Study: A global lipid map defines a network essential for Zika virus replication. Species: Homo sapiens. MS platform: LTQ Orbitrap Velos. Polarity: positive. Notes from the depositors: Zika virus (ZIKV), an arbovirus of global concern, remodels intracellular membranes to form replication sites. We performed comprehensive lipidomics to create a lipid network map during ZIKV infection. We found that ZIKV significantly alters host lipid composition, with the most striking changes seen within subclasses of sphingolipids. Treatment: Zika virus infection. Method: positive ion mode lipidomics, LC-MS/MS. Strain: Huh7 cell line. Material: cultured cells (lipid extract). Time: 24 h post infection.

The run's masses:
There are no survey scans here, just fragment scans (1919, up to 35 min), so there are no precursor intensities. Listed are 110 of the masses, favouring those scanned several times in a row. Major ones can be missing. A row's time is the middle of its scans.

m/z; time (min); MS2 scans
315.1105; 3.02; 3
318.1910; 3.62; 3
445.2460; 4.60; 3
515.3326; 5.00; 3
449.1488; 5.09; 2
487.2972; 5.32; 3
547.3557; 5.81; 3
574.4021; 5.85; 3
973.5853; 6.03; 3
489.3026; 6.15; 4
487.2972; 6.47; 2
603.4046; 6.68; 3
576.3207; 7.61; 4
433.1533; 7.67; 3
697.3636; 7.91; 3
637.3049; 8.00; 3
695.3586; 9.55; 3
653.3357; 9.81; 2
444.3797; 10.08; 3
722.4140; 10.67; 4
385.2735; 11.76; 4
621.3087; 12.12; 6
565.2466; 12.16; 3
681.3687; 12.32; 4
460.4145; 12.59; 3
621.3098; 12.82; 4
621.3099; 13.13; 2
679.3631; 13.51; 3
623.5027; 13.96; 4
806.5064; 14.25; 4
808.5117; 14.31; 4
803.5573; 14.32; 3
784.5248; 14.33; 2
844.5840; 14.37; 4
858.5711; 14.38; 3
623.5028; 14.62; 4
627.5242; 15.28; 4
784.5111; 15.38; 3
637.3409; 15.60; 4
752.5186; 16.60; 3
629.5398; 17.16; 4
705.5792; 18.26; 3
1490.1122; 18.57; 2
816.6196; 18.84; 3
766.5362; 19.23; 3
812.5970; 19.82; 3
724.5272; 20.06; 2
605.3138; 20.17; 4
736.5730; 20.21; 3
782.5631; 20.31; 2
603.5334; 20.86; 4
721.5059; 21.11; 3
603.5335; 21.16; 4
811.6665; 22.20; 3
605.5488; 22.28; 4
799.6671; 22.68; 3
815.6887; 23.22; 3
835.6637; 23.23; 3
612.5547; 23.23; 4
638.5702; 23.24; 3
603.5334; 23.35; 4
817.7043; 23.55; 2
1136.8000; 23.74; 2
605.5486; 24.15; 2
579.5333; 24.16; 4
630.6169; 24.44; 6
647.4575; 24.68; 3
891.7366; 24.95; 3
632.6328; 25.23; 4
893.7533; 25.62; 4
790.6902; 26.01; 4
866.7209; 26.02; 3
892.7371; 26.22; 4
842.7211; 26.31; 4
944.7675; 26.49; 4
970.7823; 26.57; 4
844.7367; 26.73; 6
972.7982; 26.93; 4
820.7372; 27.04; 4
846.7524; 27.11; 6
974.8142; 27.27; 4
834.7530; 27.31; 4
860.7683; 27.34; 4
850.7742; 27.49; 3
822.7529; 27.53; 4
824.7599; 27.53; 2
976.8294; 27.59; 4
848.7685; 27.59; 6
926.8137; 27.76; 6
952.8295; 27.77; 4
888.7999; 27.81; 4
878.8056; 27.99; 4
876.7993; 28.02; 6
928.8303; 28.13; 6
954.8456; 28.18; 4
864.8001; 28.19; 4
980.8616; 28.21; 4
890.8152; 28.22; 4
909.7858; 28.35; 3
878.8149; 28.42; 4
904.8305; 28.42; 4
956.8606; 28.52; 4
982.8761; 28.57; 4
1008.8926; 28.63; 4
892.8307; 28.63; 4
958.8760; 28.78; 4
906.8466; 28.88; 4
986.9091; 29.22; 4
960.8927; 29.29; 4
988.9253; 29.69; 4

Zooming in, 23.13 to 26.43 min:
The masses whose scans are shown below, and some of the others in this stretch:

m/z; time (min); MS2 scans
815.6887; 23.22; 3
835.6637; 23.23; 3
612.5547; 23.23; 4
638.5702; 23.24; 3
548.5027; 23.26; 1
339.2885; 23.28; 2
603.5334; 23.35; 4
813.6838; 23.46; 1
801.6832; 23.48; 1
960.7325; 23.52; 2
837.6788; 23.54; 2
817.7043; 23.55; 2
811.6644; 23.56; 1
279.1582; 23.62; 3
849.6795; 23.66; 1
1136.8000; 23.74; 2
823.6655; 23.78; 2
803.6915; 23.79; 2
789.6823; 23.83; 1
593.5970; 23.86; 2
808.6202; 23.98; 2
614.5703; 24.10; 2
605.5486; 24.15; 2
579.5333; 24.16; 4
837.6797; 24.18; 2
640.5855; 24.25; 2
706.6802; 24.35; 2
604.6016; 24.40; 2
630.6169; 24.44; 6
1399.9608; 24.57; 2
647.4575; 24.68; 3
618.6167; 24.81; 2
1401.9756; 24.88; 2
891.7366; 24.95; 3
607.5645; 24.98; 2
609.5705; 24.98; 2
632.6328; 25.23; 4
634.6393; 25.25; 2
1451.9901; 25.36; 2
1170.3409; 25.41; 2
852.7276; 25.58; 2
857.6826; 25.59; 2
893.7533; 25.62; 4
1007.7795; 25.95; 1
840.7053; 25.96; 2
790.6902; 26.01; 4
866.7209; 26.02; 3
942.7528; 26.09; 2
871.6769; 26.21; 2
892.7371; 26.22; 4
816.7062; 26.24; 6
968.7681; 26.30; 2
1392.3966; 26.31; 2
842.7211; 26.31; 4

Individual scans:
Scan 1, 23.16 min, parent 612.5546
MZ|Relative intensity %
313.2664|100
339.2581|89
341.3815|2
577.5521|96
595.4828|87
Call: Composition C37H74NO5+; not identified further. This scan alone may not settle the call. Much of the strong signal is not assigned to this ion.

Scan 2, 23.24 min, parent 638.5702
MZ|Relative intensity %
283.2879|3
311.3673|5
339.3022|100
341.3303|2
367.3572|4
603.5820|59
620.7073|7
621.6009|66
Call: Reads as inorganic or metal-containing ion. Confidence 0.80.

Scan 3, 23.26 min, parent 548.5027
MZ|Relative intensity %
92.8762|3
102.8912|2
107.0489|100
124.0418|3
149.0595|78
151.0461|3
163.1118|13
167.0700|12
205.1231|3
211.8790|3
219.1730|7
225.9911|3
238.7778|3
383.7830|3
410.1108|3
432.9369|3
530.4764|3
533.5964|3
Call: Likely Irganox 1076, CCCCCCCCCCCCCCCCCCOC(=O)CCc1cc(C(C)(C)C)c(O)c(C(C)(C)C)c1 or a close isomer (C35H62O3, [M+NH4]+). Confidence 0.80. Class: Fatty Acyls.
Peak assignments: 167.0700 C9H11O3+; 163.1118 C11H15O+; 149.0595 C9H9O2+; 107.0489 C7H7O+

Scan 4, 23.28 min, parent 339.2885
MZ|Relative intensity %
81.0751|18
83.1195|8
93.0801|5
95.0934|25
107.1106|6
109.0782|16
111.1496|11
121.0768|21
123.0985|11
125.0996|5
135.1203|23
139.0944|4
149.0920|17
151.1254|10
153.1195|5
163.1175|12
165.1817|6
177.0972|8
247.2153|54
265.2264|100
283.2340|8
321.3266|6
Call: Composition C21H39O3+; not identified further. This scan alone may not settle the call. Much of the strong signal is not assigned to this ion.

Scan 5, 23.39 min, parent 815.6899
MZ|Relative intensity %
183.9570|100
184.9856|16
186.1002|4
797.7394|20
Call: Ion formula probably C47H94N2O6P+. The selected precursor is its M+2 isotope peak.

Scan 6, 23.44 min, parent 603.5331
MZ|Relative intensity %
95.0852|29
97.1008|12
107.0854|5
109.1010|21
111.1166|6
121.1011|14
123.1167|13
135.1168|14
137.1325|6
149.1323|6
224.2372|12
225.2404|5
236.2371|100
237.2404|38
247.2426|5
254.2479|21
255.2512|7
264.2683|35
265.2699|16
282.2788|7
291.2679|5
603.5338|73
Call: Fragments with one fitting formula: 149.1323 C11H17+, 137.1325 C10H17+, 135.1168 C10H15+, 123.1167 C9H15+, 121.1011 C9H13+, 111.1166 C8H15+, 109.1010 C8H13+, 107.0854 C8H11+, 97.1008 C7H13+, 95.0852 C7H11+. Formula: undetermined. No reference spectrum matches.

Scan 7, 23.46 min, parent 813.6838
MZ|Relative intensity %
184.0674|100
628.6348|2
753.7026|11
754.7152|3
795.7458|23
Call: Ion formula probably C47H94N2O6P+.

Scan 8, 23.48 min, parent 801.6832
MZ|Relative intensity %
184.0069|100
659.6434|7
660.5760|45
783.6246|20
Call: Composition C46H94N2O6P+; not identified further. This scan alone may not settle the call.

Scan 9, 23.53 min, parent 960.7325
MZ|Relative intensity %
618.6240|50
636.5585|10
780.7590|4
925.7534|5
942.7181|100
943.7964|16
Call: Composition C53H102NO13+; not identified further. This scan alone may not settle the call.

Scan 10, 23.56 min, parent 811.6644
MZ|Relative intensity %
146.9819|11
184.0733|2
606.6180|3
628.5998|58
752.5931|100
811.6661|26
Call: Likely the lipid SM 40:0;O2 (C45H93N2O6P, [M+Na]+). Confidence 0.77.
Peak assignments: 811.6661 C45H93N2NaO6P+ precursor; 752.5931 C42H84NNaO6P+ (C3H9N lost); 146.9819 C2H5NaO4P+

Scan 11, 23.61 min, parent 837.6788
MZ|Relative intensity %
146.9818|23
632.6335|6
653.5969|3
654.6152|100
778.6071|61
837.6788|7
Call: Likely the lipid SM 42:1;O2 (C47H95N2O6P, [M+Na]+). Confidence 0.83.
Peak assignments: 837.6788 C47H95N2NaO6P+ precursor; 778.6071 C44H86NNaO6P+ (C3H9N lost); 146.9818 C2H5NaO4P+

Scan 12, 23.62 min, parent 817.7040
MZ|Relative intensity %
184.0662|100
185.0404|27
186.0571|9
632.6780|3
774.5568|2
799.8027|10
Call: Ion formula probably C47H96N2O6P+. The selected precursor is its M+2 isotope peak.

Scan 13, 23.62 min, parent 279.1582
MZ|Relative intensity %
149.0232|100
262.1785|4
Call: C16H23O4+; most likely C16H22O4 as [M+H]+. No structure assigned. Confidence 0.89. Class: Benzene and substituted derivatives.
Peak assignments: 149.0232 C8H5O3+ (C8H18O lost)
Structure candidates for C16H22O4 [M+H]+, most likely first: Diisobutyl phthalate, CC(C)COC(=O)c1ccccc1C(=O)OCC(C)C: 0.29; Dibutyl phthalate, CCCCOC(=O)c1ccccc1C(=O)OCCCC: 0.07; Octyl hydrogen phthalate, CCCCCCCCOC(=O)c1ccccc1C(=O)O: 0.05; MEHP, CCCCC(CC)COC(=O)c1ccccc1C(=O)O: 0.04; none of these: 0.55

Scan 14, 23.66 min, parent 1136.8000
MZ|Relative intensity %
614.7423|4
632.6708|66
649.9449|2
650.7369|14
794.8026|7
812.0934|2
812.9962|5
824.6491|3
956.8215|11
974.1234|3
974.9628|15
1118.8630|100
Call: Composition C60H114NO18+; not identified further. This scan alone may not settle the call. Much of the strong signal is not assigned to this ion.

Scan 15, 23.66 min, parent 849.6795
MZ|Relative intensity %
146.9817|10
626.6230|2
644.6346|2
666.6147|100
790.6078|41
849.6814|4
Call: Lipid SM 43:2;O2 (C48H95N2O6P, [M+Na]+); chains and positions are not fixed. Confidence 0.97.
Peak assignments: 849.6814 C48H95N2NaO6P+ precursor; 790.6078 C45H86NNaO6P+ (C3H9N lost); 666.6147 C43H81NNaO2+ (C5H14NO4P lost); 146.9817 C2H5NaO4P+

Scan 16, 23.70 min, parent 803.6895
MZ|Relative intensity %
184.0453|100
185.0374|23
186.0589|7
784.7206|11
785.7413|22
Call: Ion formula probably C46H94N2O6P+. The selected precursor is its M+2 isotope peak.

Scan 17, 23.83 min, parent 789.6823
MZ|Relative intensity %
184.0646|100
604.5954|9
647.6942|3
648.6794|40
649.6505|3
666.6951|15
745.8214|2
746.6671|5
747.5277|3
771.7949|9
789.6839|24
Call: A weak lead: SM 40:0;O2, C45H93N2O6P, [M+H]+. This ion alone may not settle the call. Confidence 0.58.

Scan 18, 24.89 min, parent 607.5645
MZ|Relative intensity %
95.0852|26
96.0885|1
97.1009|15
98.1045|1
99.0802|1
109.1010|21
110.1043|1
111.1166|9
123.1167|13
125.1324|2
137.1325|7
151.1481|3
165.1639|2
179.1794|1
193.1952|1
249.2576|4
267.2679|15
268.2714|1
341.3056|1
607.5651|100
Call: Composition C39H75O4+; not identified further. Confidence 1.00. Class: Glycerolipids.
Peak assignments: 607.5651 C39H75O4+ precursor; 267.2679 C18H35O+; 249.2576 C18H33+; 193.1952 C14H25+; 179.1794 C13H23+; 165.1639 C12H21+; 151.1481 C11H19+; 137.1325 C10H17+; 125.1324 C9H17+; 123.1167 C9H15+; 111.1166 C8H15+; 109.1010 C8H13+; 97.1009 C7H13+; 95.0852 C7H11+

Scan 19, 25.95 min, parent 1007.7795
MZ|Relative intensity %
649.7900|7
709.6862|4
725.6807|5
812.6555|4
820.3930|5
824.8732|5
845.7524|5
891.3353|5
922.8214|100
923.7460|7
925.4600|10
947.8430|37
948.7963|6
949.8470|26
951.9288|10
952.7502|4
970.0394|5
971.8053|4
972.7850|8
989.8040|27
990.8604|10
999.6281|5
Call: Composition C65H103N2O6+; not identified further. This ion alone may not settle the call.

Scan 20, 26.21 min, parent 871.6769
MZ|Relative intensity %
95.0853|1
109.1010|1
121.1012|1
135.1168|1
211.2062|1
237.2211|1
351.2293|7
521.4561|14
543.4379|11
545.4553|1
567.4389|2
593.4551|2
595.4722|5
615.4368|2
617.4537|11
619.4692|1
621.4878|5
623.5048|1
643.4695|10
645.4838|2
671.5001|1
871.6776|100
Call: Ion formula probably C55H92NaO6+.
Peak assignments: 871.6776 C55H92NaO6+ precursor; 671.5001 C43H68NaO4+; 645.4838 C41H66NaO4+; 643.4695 C41H64NaO4+; 623.5048 C41H67O4+; 621.4878 C41H65O4+; 615.4368 C39H60NaO4+; 595.4722 C39H63O4+; 543.4379 C33H60NaO4+; 521.4561 C33H61O4+; 351.2293 C22H32NaO2+; 237.2211 C16H29O+; 211.2062 C14H27O+; 135.1168 C10H15+; 121.1012 C9H13+; 109.1010 C8H13+; 95.0853 C7H11+

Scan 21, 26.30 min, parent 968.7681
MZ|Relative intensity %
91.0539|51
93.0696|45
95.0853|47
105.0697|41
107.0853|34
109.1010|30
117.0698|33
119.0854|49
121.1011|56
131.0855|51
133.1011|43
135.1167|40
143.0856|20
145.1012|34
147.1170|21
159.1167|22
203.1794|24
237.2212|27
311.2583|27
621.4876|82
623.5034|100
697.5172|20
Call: [M+NH4]+ of TG 60:12, C63H98O6 (rule-based lipid annotation).
Peak assignments: 697.5172 C47H69O4+; 623.5034 C41H67O4+; 621.4876 C41H65O4+; 311.2583 C19H35O3+; 237.2212 C16H29O+; 203.1794 C15H23+; 159.1167 C12H15+; 147.1170 C11H15+; 145.1012 C11H13+; 143.0856 C11H11+; 135.1167 C10H15+; 133.1011 C10H13+; 131.0855 C10H11+; 121.1011 C9H13+; 119.0854 C9H11+; 117.0698 C9H9+; 109.1010 C8H13+; 107.0853 C8H11+; 105.0697 C8H9+; 95.0853 C7H11+; 93.0696 C7H9+; 91.0539 C7H7+

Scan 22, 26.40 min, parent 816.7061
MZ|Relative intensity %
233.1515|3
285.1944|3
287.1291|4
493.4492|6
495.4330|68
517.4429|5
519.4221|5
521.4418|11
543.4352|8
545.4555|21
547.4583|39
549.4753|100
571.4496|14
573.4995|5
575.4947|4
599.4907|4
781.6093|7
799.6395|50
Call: Composition C51H94NO6+; not identified further. Confidence 1.00. Class: Glycerolipids.
Peak assignments: 549.4753 C34H63NO4+•; 547.4583 C34H61NO4+•; 545.4555 C35H61O4+; 521.4418 C32H59NO4+•

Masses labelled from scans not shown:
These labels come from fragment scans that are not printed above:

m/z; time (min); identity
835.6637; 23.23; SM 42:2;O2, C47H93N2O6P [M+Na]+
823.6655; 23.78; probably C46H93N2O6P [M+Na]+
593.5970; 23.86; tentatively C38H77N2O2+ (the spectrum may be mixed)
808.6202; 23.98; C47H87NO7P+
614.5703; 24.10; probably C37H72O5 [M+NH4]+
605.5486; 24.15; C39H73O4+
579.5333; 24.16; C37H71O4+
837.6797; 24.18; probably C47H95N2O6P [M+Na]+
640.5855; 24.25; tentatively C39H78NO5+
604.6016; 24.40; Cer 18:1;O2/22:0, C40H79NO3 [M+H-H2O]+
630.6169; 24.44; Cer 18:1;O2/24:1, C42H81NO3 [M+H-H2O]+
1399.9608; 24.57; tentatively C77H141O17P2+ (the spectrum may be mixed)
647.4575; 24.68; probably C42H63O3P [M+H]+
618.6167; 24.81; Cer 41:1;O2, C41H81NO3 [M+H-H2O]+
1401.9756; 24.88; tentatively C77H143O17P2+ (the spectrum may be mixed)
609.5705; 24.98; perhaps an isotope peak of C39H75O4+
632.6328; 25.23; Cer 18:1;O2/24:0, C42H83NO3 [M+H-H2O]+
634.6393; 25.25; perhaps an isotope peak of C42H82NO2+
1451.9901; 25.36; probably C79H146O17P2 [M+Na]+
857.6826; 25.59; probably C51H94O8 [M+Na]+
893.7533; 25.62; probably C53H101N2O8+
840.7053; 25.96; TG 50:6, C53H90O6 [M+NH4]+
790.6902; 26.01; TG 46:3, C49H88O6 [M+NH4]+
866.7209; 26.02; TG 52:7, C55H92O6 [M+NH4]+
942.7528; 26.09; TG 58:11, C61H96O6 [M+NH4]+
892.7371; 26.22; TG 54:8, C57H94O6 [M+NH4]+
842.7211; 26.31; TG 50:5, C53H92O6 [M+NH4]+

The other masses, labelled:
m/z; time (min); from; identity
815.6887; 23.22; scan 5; perhaps an isotope peak of C47H94N2O6P+
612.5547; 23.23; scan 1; probably C37H74NO5+ (the spectrum may be mixed)
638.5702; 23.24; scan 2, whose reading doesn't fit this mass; unknown
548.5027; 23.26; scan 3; likely Irganox 1076 or an isomer, C35H62O3 [M+NH4]+, usually a lab contaminant
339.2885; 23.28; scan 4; probably C21H39O3+ (the spectrum may be mixed)
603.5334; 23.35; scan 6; unknown
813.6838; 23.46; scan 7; tentatively C47H94N2O6P+
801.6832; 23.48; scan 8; probably C46H94N2O6P+
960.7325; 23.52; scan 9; probably C53H102NO13+
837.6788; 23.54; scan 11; likely SM 42:1;O2, C47H95N2O6P [M+Na]+
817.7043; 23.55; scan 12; perhaps an isotope peak of C47H96N2O6P+
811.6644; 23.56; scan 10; likely SM 40:0;O2, C45H93N2O6P [M+Na]+
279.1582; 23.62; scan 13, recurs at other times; probably C16H22O4 [M+H]+ (perhaps background, or a peak's tail)
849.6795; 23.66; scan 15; SM 43:2;O2, C48H95N2O6P [M+Na]+
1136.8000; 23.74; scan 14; probably C60H114NO18+ (the spectrum may be mixed)
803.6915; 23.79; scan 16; perhaps an isotope peak of C46H94N2O6P+
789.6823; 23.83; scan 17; tentatively SM 40:0;O2, C45H93N2O6P [M+H]+
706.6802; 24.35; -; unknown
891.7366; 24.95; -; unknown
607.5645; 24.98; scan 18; C39H75O4+
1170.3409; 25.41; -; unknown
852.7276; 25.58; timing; probably [M+NH4]+ of the molecule that gives 857.6826 (C51H94O8)
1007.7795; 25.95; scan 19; probably C65H103N2O6+
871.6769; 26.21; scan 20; tentatively C55H92NaO6+
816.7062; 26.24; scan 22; C51H94NO6+
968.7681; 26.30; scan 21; TG 60:12, C63H98O6 [M+NH4]+
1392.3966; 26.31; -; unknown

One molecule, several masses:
- At 25.59 min, 2 masses probably come from one molecule, C51H94O8: 857.6826 [M+Na]+ and 852.7276 [M+NH4]+.